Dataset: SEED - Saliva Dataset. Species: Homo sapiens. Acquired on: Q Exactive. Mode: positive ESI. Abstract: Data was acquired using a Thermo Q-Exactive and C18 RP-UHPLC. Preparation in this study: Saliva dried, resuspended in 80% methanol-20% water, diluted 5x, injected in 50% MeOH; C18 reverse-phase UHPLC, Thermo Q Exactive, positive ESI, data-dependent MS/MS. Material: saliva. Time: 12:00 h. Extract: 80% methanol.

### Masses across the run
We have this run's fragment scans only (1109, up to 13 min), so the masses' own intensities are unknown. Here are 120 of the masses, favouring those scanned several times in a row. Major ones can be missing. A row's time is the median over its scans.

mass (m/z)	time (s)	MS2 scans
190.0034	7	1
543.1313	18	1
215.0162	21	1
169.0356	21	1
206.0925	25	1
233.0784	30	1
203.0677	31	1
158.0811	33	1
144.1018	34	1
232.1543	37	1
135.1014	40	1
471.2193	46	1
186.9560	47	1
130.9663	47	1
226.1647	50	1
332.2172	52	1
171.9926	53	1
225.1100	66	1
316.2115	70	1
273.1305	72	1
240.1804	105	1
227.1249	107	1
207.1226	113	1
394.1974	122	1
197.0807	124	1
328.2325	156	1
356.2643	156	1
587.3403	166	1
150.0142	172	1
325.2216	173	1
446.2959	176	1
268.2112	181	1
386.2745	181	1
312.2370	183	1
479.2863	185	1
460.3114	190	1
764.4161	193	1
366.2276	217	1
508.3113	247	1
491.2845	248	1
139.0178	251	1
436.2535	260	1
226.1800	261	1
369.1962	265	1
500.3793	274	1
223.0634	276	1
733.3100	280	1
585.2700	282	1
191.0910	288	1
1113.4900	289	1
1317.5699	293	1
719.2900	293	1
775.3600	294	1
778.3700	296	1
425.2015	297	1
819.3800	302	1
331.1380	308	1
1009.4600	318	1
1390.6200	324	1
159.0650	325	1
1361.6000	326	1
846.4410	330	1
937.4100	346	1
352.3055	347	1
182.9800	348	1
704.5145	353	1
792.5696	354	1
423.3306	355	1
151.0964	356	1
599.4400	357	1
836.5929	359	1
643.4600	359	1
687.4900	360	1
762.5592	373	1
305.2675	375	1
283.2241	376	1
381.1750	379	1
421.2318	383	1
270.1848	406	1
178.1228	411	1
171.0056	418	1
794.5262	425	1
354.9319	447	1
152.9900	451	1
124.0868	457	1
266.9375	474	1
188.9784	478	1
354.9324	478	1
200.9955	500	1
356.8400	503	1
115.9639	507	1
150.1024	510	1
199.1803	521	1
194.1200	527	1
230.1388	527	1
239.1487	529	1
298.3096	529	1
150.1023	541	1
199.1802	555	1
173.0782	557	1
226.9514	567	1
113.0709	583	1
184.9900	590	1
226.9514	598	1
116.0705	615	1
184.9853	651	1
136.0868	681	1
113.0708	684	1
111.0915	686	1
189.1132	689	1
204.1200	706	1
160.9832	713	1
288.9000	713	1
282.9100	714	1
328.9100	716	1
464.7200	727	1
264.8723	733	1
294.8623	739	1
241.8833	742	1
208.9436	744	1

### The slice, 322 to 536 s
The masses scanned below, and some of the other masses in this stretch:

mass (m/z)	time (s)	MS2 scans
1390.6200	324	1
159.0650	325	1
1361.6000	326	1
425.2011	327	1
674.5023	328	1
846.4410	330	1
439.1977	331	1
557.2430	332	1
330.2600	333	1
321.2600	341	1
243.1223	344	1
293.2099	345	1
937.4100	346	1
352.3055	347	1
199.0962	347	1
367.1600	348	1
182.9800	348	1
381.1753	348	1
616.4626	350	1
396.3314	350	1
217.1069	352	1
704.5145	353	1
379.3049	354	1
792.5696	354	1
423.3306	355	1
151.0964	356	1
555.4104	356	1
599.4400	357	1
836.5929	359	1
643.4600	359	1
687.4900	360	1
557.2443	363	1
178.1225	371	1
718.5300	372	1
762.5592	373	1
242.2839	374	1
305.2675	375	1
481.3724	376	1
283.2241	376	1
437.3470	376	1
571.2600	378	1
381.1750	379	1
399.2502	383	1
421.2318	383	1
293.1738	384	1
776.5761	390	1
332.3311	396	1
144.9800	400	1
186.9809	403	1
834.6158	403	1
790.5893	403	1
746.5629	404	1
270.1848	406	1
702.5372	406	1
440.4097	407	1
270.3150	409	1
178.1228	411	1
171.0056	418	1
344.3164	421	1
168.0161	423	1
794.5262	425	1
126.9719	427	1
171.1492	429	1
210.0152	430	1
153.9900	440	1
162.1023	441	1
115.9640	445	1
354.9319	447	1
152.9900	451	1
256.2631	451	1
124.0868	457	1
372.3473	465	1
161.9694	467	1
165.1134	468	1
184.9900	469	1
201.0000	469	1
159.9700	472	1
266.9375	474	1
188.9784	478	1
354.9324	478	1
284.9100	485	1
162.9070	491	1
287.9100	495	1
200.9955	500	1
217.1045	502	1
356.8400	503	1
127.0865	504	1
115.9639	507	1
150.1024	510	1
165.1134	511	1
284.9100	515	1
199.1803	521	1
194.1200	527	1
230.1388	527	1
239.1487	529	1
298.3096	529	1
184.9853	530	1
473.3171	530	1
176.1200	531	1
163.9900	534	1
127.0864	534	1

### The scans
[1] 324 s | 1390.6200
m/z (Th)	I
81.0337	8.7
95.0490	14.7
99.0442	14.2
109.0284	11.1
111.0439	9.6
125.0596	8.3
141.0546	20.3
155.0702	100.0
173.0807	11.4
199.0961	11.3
Low-mass fragments fit 155.0702 C8H11O3+, 141.0546 C7H9O3+, 125.0596 C7H9O2+, 111.0439 C6H7O2+, 109.0284 C6H5O2+, 99.0442 C5H7O2+, 95.0490 C6H7O+, 81.0337 C5H5O+. No confident formula. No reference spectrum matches.

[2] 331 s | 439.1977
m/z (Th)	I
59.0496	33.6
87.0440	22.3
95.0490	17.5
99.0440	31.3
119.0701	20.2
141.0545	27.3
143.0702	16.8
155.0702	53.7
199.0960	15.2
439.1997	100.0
Tentative composition C23H27N4O5+.
Peak formulas, by exact mass: 439.1997 C23H27N4O5+ precursor; 199.0960 C10H15O4+; 155.0702 C8H11O3+; 143.0702 C7H11O3+; 141.0545 C7H9O3+; 119.0701 C5H11O3+; 99.0440 C5H7O2+; 95.0490 C6H7O+; 87.0440 C4H7O2+; 59.0496 C3H7O+

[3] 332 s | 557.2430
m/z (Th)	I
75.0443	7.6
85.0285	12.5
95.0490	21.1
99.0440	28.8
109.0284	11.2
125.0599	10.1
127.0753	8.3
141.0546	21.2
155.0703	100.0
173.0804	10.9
The ion is C23H41O15+.
Peak formulas, by exact mass: 173.0804 C8H13O4+; 155.0703 C8H11O3+; 141.0546 C7H9O3+; 127.0753 C7H11O2+; 125.0599 C7H9O2+; 109.0284 C6H5O2+; 99.0440 C5H7O2+; 95.0490 C6H7O+; 85.0285 C4H5O2+; 75.0443 C3H7O2+

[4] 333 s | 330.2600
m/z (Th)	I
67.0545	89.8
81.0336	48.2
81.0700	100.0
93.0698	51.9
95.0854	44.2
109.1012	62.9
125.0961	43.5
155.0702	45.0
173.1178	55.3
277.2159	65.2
Low-mass fragments fit 125.0961 C8H13O+, 109.1012 C8H13+, 95.0854 C7H11+, 93.0698 C7H9+, 81.0700 C6H9+, 81.0336 C5H5O+, 67.0545 C5H7+. No confident formula. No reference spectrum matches.

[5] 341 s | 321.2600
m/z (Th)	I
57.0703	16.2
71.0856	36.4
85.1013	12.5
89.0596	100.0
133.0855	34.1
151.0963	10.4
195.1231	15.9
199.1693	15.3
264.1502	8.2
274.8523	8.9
Low-mass fragments fit 89.0596 C4H9O2+, 85.1013 C6H13+, 71.0856 C5H11+, 57.0703 C4H9+. Commonly read as 89.0596 (polyethylene glycol unit), though other structures fit. No confident formula. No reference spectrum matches.

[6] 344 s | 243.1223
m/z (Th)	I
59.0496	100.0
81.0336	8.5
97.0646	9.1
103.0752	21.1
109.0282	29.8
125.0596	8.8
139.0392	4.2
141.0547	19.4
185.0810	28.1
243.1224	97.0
The ion is C12H19O5+.
Peak formulas, by exact mass: 243.1224 C12H19O5+ precursor; 185.0810 C9H13O4+; 141.0547 C7H9O3+; 139.0392 C7H7O3+; 125.0596 C7H9O2+; 109.0282 C6H5O2+; 103.0752 C5H11O2+; 97.0646 C6H9O+; 81.0336 C5H5O+; 59.0496 C3H7O+

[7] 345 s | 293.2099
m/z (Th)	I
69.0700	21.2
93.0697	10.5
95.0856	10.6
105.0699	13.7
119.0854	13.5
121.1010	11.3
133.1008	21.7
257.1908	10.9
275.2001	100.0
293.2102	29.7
The ion is C18H29O3+.
Peak formulas, by exact mass: 293.2102 C18H29O3+ precursor; 275.2001 C18H27O2+; 257.1908 C18H25O+; 133.1008 C10H13+; 121.1010 C9H13+; 119.0854 C9H11+; 105.0699 C8H9+; 95.0856 C7H11+; 93.0697 C7H9+; 69.0700 C5H9+

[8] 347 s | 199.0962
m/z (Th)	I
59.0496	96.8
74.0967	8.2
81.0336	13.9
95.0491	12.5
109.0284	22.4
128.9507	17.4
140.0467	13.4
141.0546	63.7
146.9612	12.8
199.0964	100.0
The ion is C10H15O4+.
Peak formulas, by exact mass: 199.0964 C10H15O4+ precursor; 141.0546 C7H9O3+; 140.0467 C7H8O3+•; 109.0284 C6H5O2+; 95.0491 C6H7O+; 81.0336 C5H5O+; 59.0496 C3H7O+

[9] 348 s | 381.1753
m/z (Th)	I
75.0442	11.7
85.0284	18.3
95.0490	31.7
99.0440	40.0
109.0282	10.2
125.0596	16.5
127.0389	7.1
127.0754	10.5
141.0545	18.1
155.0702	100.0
The ion is C16H29O10+.
Peak formulas, by exact mass: 155.0702 C8H11O3+; 141.0545 C7H9O3+; 127.0754 C7H11O2+; 127.0389 C6H7O3+; 125.0596 C7H9O2+; 109.0282 C6H5O2+; 99.0440 C5H7O2+; 95.0490 C6H7O+; 85.0284 C4H5O2+; 75.0442 C3H7O2+

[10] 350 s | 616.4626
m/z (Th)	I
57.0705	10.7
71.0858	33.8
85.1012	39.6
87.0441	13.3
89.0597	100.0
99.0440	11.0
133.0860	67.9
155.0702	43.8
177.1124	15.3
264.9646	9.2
Likely formula C30H62O11 ([M+NH4]+, ion C30H66NO11+).
Peak formulas, by exact mass: 177.1124 C8H17O4+; 155.0702 C8H11O3+; 133.0860 C6H13O3+; 99.0440 C5H7O2+; 89.0597 C4H9O2+; 87.0441 C4H7O2+; 85.1012 C6H13+; 71.0858 C5H11+; 57.0705 C4H9+
Structure candidates for C30H62O11 [M+NH4]+, most likely first: CCCCCCCCCCOCCOCCOCCOCCOCCOCCOCCOCCOCCOCCO 48%; CC(C)CCCCCCCOCCOCCOCCOCCOCCOCCOCCOCCOCCOCCO (in silico) 3%; none of these 49%

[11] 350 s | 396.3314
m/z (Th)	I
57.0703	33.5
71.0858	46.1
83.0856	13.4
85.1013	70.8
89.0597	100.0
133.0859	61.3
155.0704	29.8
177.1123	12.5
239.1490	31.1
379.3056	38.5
Tentatively 2-[2-[2-[2-(2-decoxyethoxy)ethoxy]ethoxy]ethoxy]ethanol, CCCCCCCCCCOCCOCCOCCOCCOCCO or a related isomer (C20H42O6, [M+NH4]+).
Peak formulas, by exact mass: 379.3056 C20H43O6+; 239.1490 C10H23O6+; 177.1123 C8H17O4+; 155.0704 C8H11O3+; 133.0859 C6H13O3+; 89.0597 C4H9O2+; 85.1013 C6H13+; 83.0856 C6H11+; 71.0858 C5H11+; 57.0703 C4H9+

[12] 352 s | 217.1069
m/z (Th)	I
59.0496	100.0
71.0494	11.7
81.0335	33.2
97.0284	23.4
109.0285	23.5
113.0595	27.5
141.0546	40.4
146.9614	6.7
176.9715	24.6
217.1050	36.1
The ion is C10H17O5+.
Peak formulas, by exact mass: 217.1050 C10H17O5+ precursor; 141.0546 C7H9O3+; 113.0595 C6H9O2+; 109.0285 C6H5O2+; 97.0284 C5H5O2+; 81.0335 C5H5O+; 71.0494 C4H7O+; 59.0496 C3H7O+

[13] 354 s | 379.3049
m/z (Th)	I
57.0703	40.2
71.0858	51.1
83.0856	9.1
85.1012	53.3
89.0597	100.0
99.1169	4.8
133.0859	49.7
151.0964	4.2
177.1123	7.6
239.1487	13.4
Elutes with scan 11, and the two masses fit one molecule, C20H42O6, as [M+NH4]+ there and [M+H]+ here. The ion is then C20H43O6+.
Peak formulas, by exact mass: 239.1487 C10H23O6+; 177.1123 C8H17O4+; 151.0964 C6H15O4+; 133.0859 C6H13O3+; 99.1169 C7H15+; 89.0597 C4H9O2+; 85.1012 C6H13+; 83.0856 C6H11+; 71.0858 C5H11+; 57.0703 C4H9+

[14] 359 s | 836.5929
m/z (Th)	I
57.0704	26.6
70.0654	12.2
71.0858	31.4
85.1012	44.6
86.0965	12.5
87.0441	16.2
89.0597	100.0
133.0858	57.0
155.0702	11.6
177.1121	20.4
Likely formula C40H82O16 ([M+NH4]+, ion C40H86NO16+).
Peak formulas, by exact mass: 177.1121 C8H17O4+; 155.0702 C8H11O3+; 133.0858 C6H13O3+; 89.0597 C4H9O2+; 87.0441 C4H7O2+; 85.1012 C6H13+; 71.0858 C5H11+; 57.0704 C4H9+
Structure candidates for C40H82O16 [M+NH4]+, most likely first: CCCCCCCCCCOCCOCCOCCOCCOCCOCCOCCOCCOCCOCCOCCOCCOCCOCCOCCO 48%; none of these 52%

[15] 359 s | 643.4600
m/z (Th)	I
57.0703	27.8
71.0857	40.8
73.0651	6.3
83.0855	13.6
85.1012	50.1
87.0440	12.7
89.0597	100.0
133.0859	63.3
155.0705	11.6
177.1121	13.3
The ion is C32H67O12+.
Peak formulas, by exact mass: 177.1121 C8H17O4+; 155.0705 C8H11O3+; 133.0859 C6H13O3+; 89.0597 C4H9O2+; 87.0440 C4H7O2+; 85.1012 C6H13+; 83.0855 C6H11+; 73.0651 C4H9O+; 71.0857 C5H11+; 57.0703 C4H9+

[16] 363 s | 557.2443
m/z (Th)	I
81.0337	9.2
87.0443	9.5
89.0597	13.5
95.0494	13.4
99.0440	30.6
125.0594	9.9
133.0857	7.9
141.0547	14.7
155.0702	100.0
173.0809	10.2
The ion is C23H41O15+.
Peak formulas, by exact mass: 173.0809 C8H13O4+; 155.0702 C8H11O3+; 141.0547 C7H9O3+; 133.0857 C6H13O3+; 125.0594 C7H9O2+; 99.0440 C5H7O2+; 95.0494 C6H7O+; 89.0597 C4H9O2+; 87.0443 C4H7O2+; 81.0337 C5H5O+

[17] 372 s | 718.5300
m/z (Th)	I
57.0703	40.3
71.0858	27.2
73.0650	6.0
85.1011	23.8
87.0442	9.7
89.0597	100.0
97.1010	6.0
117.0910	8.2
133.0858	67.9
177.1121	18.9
Likely formula C35H72O13 ([M+NH4]+, ion C35H76NO13+).
Peak formulas, by exact mass: 177.1121 C8H17O4+; 133.0858 C6H13O3+; 117.0910 C6H13O2+; 97.1010 C7H13+; 89.0597 C4H9O2+; 87.0442 C4H7O2+; 85.1011 C6H13+; 73.0650 C4H9O+; 71.0858 C5H11+; 57.0703 C4H9+
Structure candidates for C35H72O13 [M+NH4]+, most likely first: CCCCCCCCCCCOCCOCCOCCOCCOCCOCCOCCOCCOCCOCCOCCOCCO 48%; none of these 52%

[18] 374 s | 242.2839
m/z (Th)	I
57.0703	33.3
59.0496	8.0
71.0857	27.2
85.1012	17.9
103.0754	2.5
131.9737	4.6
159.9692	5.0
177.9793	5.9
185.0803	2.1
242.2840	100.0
The ion is C16H36N+. Class: Organonitrogen compounds.
Peak formulas, by exact mass: 242.2840 C16H36N+ precursor; 85.1012 C6H13+; 71.0857 C5H11+; 57.0703 C4H9+

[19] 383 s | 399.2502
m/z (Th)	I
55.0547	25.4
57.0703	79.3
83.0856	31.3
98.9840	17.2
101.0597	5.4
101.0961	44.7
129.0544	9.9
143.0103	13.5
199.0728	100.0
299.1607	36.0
[M+H]+ of C18H39O7P: Tri(butoxyethyl)phosphate, CCCCOCCOP(=O)(OCCOCCCC)OCCOCCCC.
Peak formulas, by exact mass: 299.1607 C12H28O6P+ from *OP(=O)(OCCOCCCC)OCCOCCCC; 199.0728 C6H16O5P+; 143.0103 C2H8O5P+; 129.0544 C6H9O3+; 101.0961 C6H13O+ from *CCOCCCC; 101.0597 C5H9O2+; 98.9840 H4O4P+; 83.0856 C6H11+; 57.0703 C4H9+ from *CCCC; 55.0547 C4H7+
Structure candidates for C18H39O7P [M+H]+, most likely first: Tri(butoxyethyl)phosphate, CCCCOCCOP(=O)(OCCOCCCC)OCCOCCCC 97%; none of these 3%

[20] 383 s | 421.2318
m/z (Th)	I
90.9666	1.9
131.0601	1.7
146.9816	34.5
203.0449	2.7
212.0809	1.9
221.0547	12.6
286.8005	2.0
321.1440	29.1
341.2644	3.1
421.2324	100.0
Appears at about the same time as scan 19, and the two masses fit one molecule, C18H39O7P, as [M+H]+ there and [M+Na]+ here. The ion is then C18H39NaO7P+.
Peak formulas, by exact mass: 421.2324 C18H39NaO7P+ precursor; 321.1440 C12H27NaO6P+; 221.0547 C6H15NaO5P+; 203.0449 C6H13NaO4P+; 146.9816 C2H5NaO4P+
Structure candidates for C18H39O7P [M+Na]+, most likely first: Tri(butoxyethyl)phosphate, CCCCOCCOP(=O)(OCCOCCCC)OCCOCCCC 17%; none of these 83%

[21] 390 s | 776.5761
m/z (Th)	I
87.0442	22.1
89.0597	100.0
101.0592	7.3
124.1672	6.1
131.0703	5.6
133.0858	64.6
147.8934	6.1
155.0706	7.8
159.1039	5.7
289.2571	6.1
Tentative composition C38H82NO14+. Class: Organooxygen compounds.
Peak formulas, by exact mass: 155.0706 C8H11O3+; 133.0858 C6H13O3+; 131.0703 C6H11O3+; 101.0592 C5H9O2+; 89.0597 C4H9O2+; 87.0442 C4H7O2+
Structure candidates for C38H78O14 [M+NH4]+, most likely first: CCCCCCCCCCCCOCCOCCOCCOCCOCCOCCOCCOCCOCCOCCOCCOCCOCCO 42%; none of these 58%

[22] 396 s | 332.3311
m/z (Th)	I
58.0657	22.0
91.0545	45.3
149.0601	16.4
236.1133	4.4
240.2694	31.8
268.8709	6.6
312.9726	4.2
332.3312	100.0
[M]+ of C23H42N: Benzyl-dimethyl-tetradecylammonium, CCCCCCCCCCCCCC[N+](C)(C)Cc1ccccc1, or an isomer much like it.
Peak formulas, by exact mass: 332.3312 C23H42N+ precursor; 240.2694 C16H34N+; 91.0545 C7H7+; 58.0657 C3H8N+

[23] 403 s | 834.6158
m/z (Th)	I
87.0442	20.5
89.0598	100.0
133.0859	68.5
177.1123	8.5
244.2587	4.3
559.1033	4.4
Tentatively CCCCCCCCCCCCCOCCOCCOCCOCCOCCOCCOCCOCCOCCOCCOCCOCCOCCOCCO or a related isomer (C41H84O15, [M+NH4]+).
Peak formulas, by exact mass: 177.1123 C8H17O4+; 133.0859 C6H13O3+; 89.0598 C4H9O2+; 87.0442 C4H7O2+

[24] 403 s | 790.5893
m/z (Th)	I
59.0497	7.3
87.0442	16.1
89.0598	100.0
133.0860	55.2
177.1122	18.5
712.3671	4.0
Tentative composition C39H84NO14+.
Peak formulas, by exact mass: 177.1122 C8H17O4+; 133.0860 C6H13O3+; 89.0598 C4H9O2+; 87.0442 C4H7O2+; 59.0497 C3H7O+
Structure candidates for C39H80O14 [M+NH4]+, most likely first: CCCCCCCCCCCCCOCCOCCOCCOCCOCCOCCOCCOCCOCCOCCOCCOCCOCCO 29%; none of these 71%

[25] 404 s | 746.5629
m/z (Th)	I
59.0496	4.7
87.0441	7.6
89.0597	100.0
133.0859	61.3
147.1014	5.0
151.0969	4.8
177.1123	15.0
Tentatively CCCCCCCCCCCCCOCCOCCOCCOCCOCCOCCOCCOCCOCCOCCOCCOCCO or a related isomer (C37H76O13, [M+NH4]+).
Peak formulas, by exact mass: 177.1123 C8H17O4+; 151.0969 C6H15O4+; 147.1014 C7H15O3+; 133.0859 C6H13O3+; 89.0597 C4H9O2+; 87.0441 C4H7O2+; 59.0496 C3H7O+
Structure candidates for C37H76O13 [M+NH4]+, most likely first: CCCCCCCCCCCCCOCCOCCOCCOCCOCCOCCOCCOCCOCCOCCOCCOCCO 28%; CC(C)CCCCCCCCCCOCCOCCOCCOCCOCCOCCOCCOCCOCCOCCOCCOCCO 4%; none of these 68%

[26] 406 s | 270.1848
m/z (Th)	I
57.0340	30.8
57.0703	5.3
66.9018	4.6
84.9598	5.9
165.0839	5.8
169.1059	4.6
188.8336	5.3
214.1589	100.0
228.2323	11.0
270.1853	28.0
Likely formula C18H23NO ([M+H]+, ion C18H24NO+). This scan alone may not settle the call.
Peak formulas, by exact mass: 270.1853 C18H24NO+ precursor; 214.1589 C15H20N+; 57.0703 C4H9+; 57.0340 C3H5O+

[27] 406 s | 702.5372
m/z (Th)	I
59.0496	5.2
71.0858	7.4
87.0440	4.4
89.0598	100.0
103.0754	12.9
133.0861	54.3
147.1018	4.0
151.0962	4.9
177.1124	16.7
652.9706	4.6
Tentative composition C35H76NO12+.
Peak formulas, by exact mass: 177.1124 C8H17O4+; 151.0962 C6H15O4+; 147.1018 C7H15O3+; 133.0861 C6H13O3+; 103.0754 C5H11O2+; 89.0598 C4H9O2+; 87.0440 C4H7O2+; 71.0858 C5H11+; 59.0496 C3H7O+
Structure candidates for C35H72O12 [M+NH4]+, most likely first: CCCCCCCCCCCCCOCCOCCOCCOCCOCCOCCOCCOCCOCCOCCOCCO 41%; none of these 59%

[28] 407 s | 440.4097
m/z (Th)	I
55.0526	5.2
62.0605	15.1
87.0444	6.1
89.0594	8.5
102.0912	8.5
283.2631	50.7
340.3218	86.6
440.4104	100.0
Likely formula C27H53NO3 ([M+H]+, ion C27H54NO3+).
Peak formulas, by exact mass: 440.4104 C27H54NO3+ precursor; 340.3218 C21H42NO2+; 283.2631 C18H35O2+; 102.0912 C5H12NO+; 87.0444 C4H7O2+; 62.0605 C2H8NO+
Structure candidates for C27H53NO3 [M+H]+, most likely first: CCCCCCCCCCCCCCCC(=O)OCCN1C(C)(C)CC(O)CC1(C)C (in silico) 20%; none of these 80%

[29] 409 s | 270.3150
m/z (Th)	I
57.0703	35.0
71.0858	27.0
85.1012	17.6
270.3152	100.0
The ion is C18H40N+. Class: Organonitrogen compounds.
Peak formulas, by exact mass: 270.3152 C18H40N+ precursor; 85.1012 C6H13+; 71.0858 C5H11+; 57.0703 C4H9+

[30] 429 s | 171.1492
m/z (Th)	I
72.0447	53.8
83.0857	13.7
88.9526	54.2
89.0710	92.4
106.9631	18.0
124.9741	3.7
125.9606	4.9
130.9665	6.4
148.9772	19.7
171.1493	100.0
The ion is C9H19N2O+.
Peak formulas, by exact mass: 171.1493 C9H19N2O+ precursor; 89.0710 C3H9N2O+; 83.0857 C6H11+; 72.0447 C3H6NO+
Structure candidates for C9H18N2O [M+H]+, most likely first: 3-Cyclohexyl-1,1-dimethylurea, CN(C)C(=O)NC1CCCCC1 37%; none of these 63%

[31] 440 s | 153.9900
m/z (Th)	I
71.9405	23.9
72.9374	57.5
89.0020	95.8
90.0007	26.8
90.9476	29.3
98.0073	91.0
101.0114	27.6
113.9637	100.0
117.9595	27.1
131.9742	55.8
Likely inorganic or metal-containing ion.

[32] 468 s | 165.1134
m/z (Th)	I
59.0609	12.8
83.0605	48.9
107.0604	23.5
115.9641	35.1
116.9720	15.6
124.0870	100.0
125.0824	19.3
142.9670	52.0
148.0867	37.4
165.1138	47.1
The ion is C8H13N4+.
Peak formulas, by exact mass: 165.1138 C8H13N4+ precursor; 148.0867 C8H10N3+; 125.0824 C5H9N4+; 124.0870 C6H10N3+; 107.0604 C6H7N2+; 83.0605 C4H7N2+; 59.0609 C2H7N2+

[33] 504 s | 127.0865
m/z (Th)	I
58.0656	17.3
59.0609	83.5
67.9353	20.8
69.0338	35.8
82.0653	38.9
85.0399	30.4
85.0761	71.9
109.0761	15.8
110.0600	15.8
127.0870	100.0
The ion is C6H11N2O+.
Peak formulas, by exact mass: 127.0870 C6H11N2O+ precursor; 110.0600 C6H8NO+; 109.0761 C6H9N2+; 85.0761 C4H9N2+; 85.0399 C3H5N2O+; 82.0653 C5H8N+; 69.0338 C4H5O+; 59.0609 C2H7N2+; 58.0656 C3H8N+

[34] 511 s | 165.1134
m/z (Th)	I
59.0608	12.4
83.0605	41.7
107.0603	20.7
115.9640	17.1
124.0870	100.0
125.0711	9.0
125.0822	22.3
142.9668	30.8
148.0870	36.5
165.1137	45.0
The ion is C8H13N4+.
Peak formulas, by exact mass: 165.1137 C8H13N4+ precursor; 148.0870 C8H10N3+; 125.0822 C5H9N4+; 124.0870 C6H10N3+; 107.0603 C6H7N2+; 83.0605 C4H7N2+; 59.0608 C2H7N2+

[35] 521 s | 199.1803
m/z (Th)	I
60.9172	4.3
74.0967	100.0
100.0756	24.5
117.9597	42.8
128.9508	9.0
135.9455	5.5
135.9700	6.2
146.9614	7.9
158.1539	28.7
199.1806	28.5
Likely formula C11H22N2O ([M+H]+, ion C11H23N2O+).
Peak formulas, by exact mass: 199.1806 C11H23N2O+ precursor; 158.1539 C9H20NO+; 100.0756 C5H10NO+; 74.0967 C4H12N+
Structure candidates for C11H22N2O [M+H]+, most likely first: 3-cyclohexyl-1,1-diethylurea, CCN(CC)C(=O)NC1CCCCC1 35%; none of these 65%

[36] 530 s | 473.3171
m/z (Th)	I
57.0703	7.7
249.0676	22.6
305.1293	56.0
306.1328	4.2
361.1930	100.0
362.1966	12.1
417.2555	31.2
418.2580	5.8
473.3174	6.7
Likely formula C29H45O3P ([M+H]+, ion C29H46O3P+). Class: Benzene and substituted derivatives.
Peak formulas, by exact mass: 473.3174 C29H46O3P+ precursor; 417.2555 C25H38O3P+; 361.1930 C21H30O3P+; 305.1293 C17H22O3P+; 249.0676 C13H14O3P+; 57.0703 C4H9+
Structure candidates for C29H45O3P [M+H]+, most likely first: CC(C)(C)c1ccc(OP(C)(=O)Oc2ccc(C(C)(C)C)cc2C(C)(C)C)c(C(C)(C)C)c1 25%; bis(2,4-ditert-butylphenyl) methyl phosphite, COP(Oc1ccc(C(C)(C)C)cc1C(C)(C)C)Oc1ccc(C(C)(C)C)cc1C(C)(C)C 14%; Cc1cc(C(C)(C)C)c(OP(O)Oc2ccc(C(C)(C)C)cc2C(C)(C)C)c(C(C)(C)C)c1 11%; none of these 50%

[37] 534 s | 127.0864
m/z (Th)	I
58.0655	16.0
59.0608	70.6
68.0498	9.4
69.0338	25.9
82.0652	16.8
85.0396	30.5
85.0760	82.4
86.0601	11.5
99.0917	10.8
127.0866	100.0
The ion is C6H11N2O+.
Peak formulas, by exact mass: 127.0866 C6H11N2O+ precursor; 99.0917 C5H11N2+; 86.0601 C4H8NO+; 85.0760 C4H9N2+; 85.0396 C3H5N2O+; 82.0652 C5H8N+; 69.0338 C4H5O+; 68.0498 C4H6N+; 59.0608 C2H7N2+; 58.0655 C3H8N+

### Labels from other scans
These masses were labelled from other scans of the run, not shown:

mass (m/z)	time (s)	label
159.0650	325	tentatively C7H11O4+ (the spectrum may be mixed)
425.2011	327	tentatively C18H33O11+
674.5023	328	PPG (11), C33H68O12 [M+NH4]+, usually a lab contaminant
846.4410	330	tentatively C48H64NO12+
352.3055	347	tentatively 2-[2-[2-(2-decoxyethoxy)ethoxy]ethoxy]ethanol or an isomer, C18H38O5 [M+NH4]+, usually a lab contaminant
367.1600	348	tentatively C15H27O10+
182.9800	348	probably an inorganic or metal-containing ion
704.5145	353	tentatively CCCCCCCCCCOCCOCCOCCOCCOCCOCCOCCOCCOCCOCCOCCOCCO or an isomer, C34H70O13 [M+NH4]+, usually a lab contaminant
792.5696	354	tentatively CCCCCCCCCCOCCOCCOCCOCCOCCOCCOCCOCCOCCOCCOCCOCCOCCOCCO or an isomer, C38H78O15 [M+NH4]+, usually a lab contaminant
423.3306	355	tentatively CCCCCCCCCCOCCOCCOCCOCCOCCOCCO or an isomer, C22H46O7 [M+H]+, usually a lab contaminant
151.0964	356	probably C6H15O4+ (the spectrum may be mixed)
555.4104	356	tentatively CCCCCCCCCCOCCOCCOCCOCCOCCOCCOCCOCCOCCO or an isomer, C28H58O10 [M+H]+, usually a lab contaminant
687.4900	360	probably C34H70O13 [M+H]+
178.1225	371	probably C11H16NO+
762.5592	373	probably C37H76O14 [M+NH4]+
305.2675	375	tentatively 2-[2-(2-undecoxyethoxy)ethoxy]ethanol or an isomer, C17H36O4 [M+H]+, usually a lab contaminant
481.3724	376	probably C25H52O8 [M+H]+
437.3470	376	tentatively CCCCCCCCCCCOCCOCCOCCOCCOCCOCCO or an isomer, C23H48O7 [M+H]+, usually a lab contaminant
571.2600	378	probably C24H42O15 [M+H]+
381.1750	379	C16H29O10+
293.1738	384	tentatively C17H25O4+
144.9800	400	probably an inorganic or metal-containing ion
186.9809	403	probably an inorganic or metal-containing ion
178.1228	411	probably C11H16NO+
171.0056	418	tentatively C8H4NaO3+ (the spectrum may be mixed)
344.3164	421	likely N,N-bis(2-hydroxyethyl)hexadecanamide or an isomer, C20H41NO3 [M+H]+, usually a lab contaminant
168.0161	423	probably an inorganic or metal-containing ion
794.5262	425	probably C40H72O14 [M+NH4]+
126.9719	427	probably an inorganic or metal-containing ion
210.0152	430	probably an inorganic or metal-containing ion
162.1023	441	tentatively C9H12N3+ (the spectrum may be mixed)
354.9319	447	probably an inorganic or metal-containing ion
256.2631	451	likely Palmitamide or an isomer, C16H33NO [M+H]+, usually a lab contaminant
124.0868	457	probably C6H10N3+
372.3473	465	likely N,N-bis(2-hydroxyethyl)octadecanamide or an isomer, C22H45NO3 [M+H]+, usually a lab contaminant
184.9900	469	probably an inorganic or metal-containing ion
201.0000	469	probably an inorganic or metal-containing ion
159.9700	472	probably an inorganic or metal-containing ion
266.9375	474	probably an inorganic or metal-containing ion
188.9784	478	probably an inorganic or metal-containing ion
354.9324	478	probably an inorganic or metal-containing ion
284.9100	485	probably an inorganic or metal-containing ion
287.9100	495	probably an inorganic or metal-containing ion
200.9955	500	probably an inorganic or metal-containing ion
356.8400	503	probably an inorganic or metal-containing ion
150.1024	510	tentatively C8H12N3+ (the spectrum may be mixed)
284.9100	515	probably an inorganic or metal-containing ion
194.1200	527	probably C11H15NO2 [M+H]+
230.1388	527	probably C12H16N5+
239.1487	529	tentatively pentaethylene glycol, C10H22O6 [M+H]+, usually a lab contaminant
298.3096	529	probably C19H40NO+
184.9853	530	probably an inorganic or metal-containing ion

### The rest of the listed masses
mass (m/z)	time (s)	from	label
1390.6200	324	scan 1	unlabelled
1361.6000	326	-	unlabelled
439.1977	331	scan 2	tentatively C23H27N4O5+
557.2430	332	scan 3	C23H41O15+
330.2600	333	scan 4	unlabelled
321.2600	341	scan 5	unlabelled
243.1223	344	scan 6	C12H19O5+
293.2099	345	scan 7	C18H29O3+
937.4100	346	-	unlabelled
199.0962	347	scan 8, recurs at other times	C10H15O4+ (perhaps background, or a peak's tail)
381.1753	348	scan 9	C16H29O10+
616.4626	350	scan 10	probably C30H62O11 [M+NH4]+, in a PEG-type series, so probably a contaminant
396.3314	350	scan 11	tentatively 2-[2-[2-[2-(2-decoxyethoxy)ethoxy]ethoxy]ethoxy]ethanol or an isomer, C20H42O6 [M+NH4]+, usually a lab contaminant
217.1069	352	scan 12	C10H17O5+
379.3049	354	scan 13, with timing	probably [M+H]+ of the molecule that gives 396.3314 (C20H42O6), usually a lab contaminant
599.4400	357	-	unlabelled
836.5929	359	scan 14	probably C40H82O16 [M+NH4]+
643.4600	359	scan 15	C32H67O12+
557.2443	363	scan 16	C23H41O15+
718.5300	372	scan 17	probably C35H72O13 [M+NH4]+
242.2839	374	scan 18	C16H36N+
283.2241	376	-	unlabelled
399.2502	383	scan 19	Tri(butoxyethyl)phosphate, C18H39O7P [M+H]+, usually a lab contaminant
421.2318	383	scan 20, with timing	probably [M+Na]+ of the molecule that gives 399.2502 (Tri(butoxyethyl)phosphate), usually a lab contaminant
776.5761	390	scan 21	tentatively C38H82NO14+
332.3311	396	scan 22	Benzyl-dimethyl-tetradecylammonium or an isomer, C23H42N [M]+, usually a lab contaminant
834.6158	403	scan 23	tentatively CCCCCCCCCCCCCOCCOCCOCCOCCOCCOCCOCCOCCOCCOCCOCCOCCOCCOCCO or an isomer, C41H84O15 [M+NH4]+, usually a lab contaminant
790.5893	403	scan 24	tentatively C39H84NO14+
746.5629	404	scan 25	tentatively CCCCCCCCCCCCCOCCOCCOCCOCCOCCOCCOCCOCCOCCOCCOCCOCCO or an isomer, C37H76O13 [M+NH4]+, usually a lab contaminant
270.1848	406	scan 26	probably C18H23NO [M+H]+
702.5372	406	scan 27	tentatively C35H76NO12+
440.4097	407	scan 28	probably C27H53NO3 [M+H]+
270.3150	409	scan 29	C18H40N+
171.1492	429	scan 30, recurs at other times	C9H19N2O+ (perhaps background, or a peak's tail)
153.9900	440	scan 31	probably an inorganic or metal-containing ion
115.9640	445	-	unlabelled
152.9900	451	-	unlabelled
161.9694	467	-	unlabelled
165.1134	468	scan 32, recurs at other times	C8H13N4+ (perhaps background, or a peak's tail)
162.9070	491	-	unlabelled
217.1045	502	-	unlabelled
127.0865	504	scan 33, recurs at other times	C6H11N2O+ (perhaps background, or a peak's tail)
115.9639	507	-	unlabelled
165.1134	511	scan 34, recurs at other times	C8H13N4+ (perhaps background, or a peak's tail)
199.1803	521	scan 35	probably C11H22N2O [M+H]+
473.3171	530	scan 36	probably C29H45O3P [M+H]+
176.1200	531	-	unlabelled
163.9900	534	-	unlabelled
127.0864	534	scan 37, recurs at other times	C6H11N2O+ (perhaps background, or a peak's tail)

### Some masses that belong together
- At 350 s, 2 masses probably come from one molecule, tentatively 2-[2-[2-[2-(2-decoxyethoxy)ethoxy]ethoxy]ethoxy]ethanol or an isomer (C20H42O6), usually a lab contaminant: 396.3314 [M+NH4]+ and 379.3049 [M+H]+.
- At 383 s, 2 masses probably come from one molecule, Tri(butoxyethyl)phosphate (C18H39O7P), usually a lab contaminant: 399.2502 [M+H]+ and 421.2318 [M+Na]+.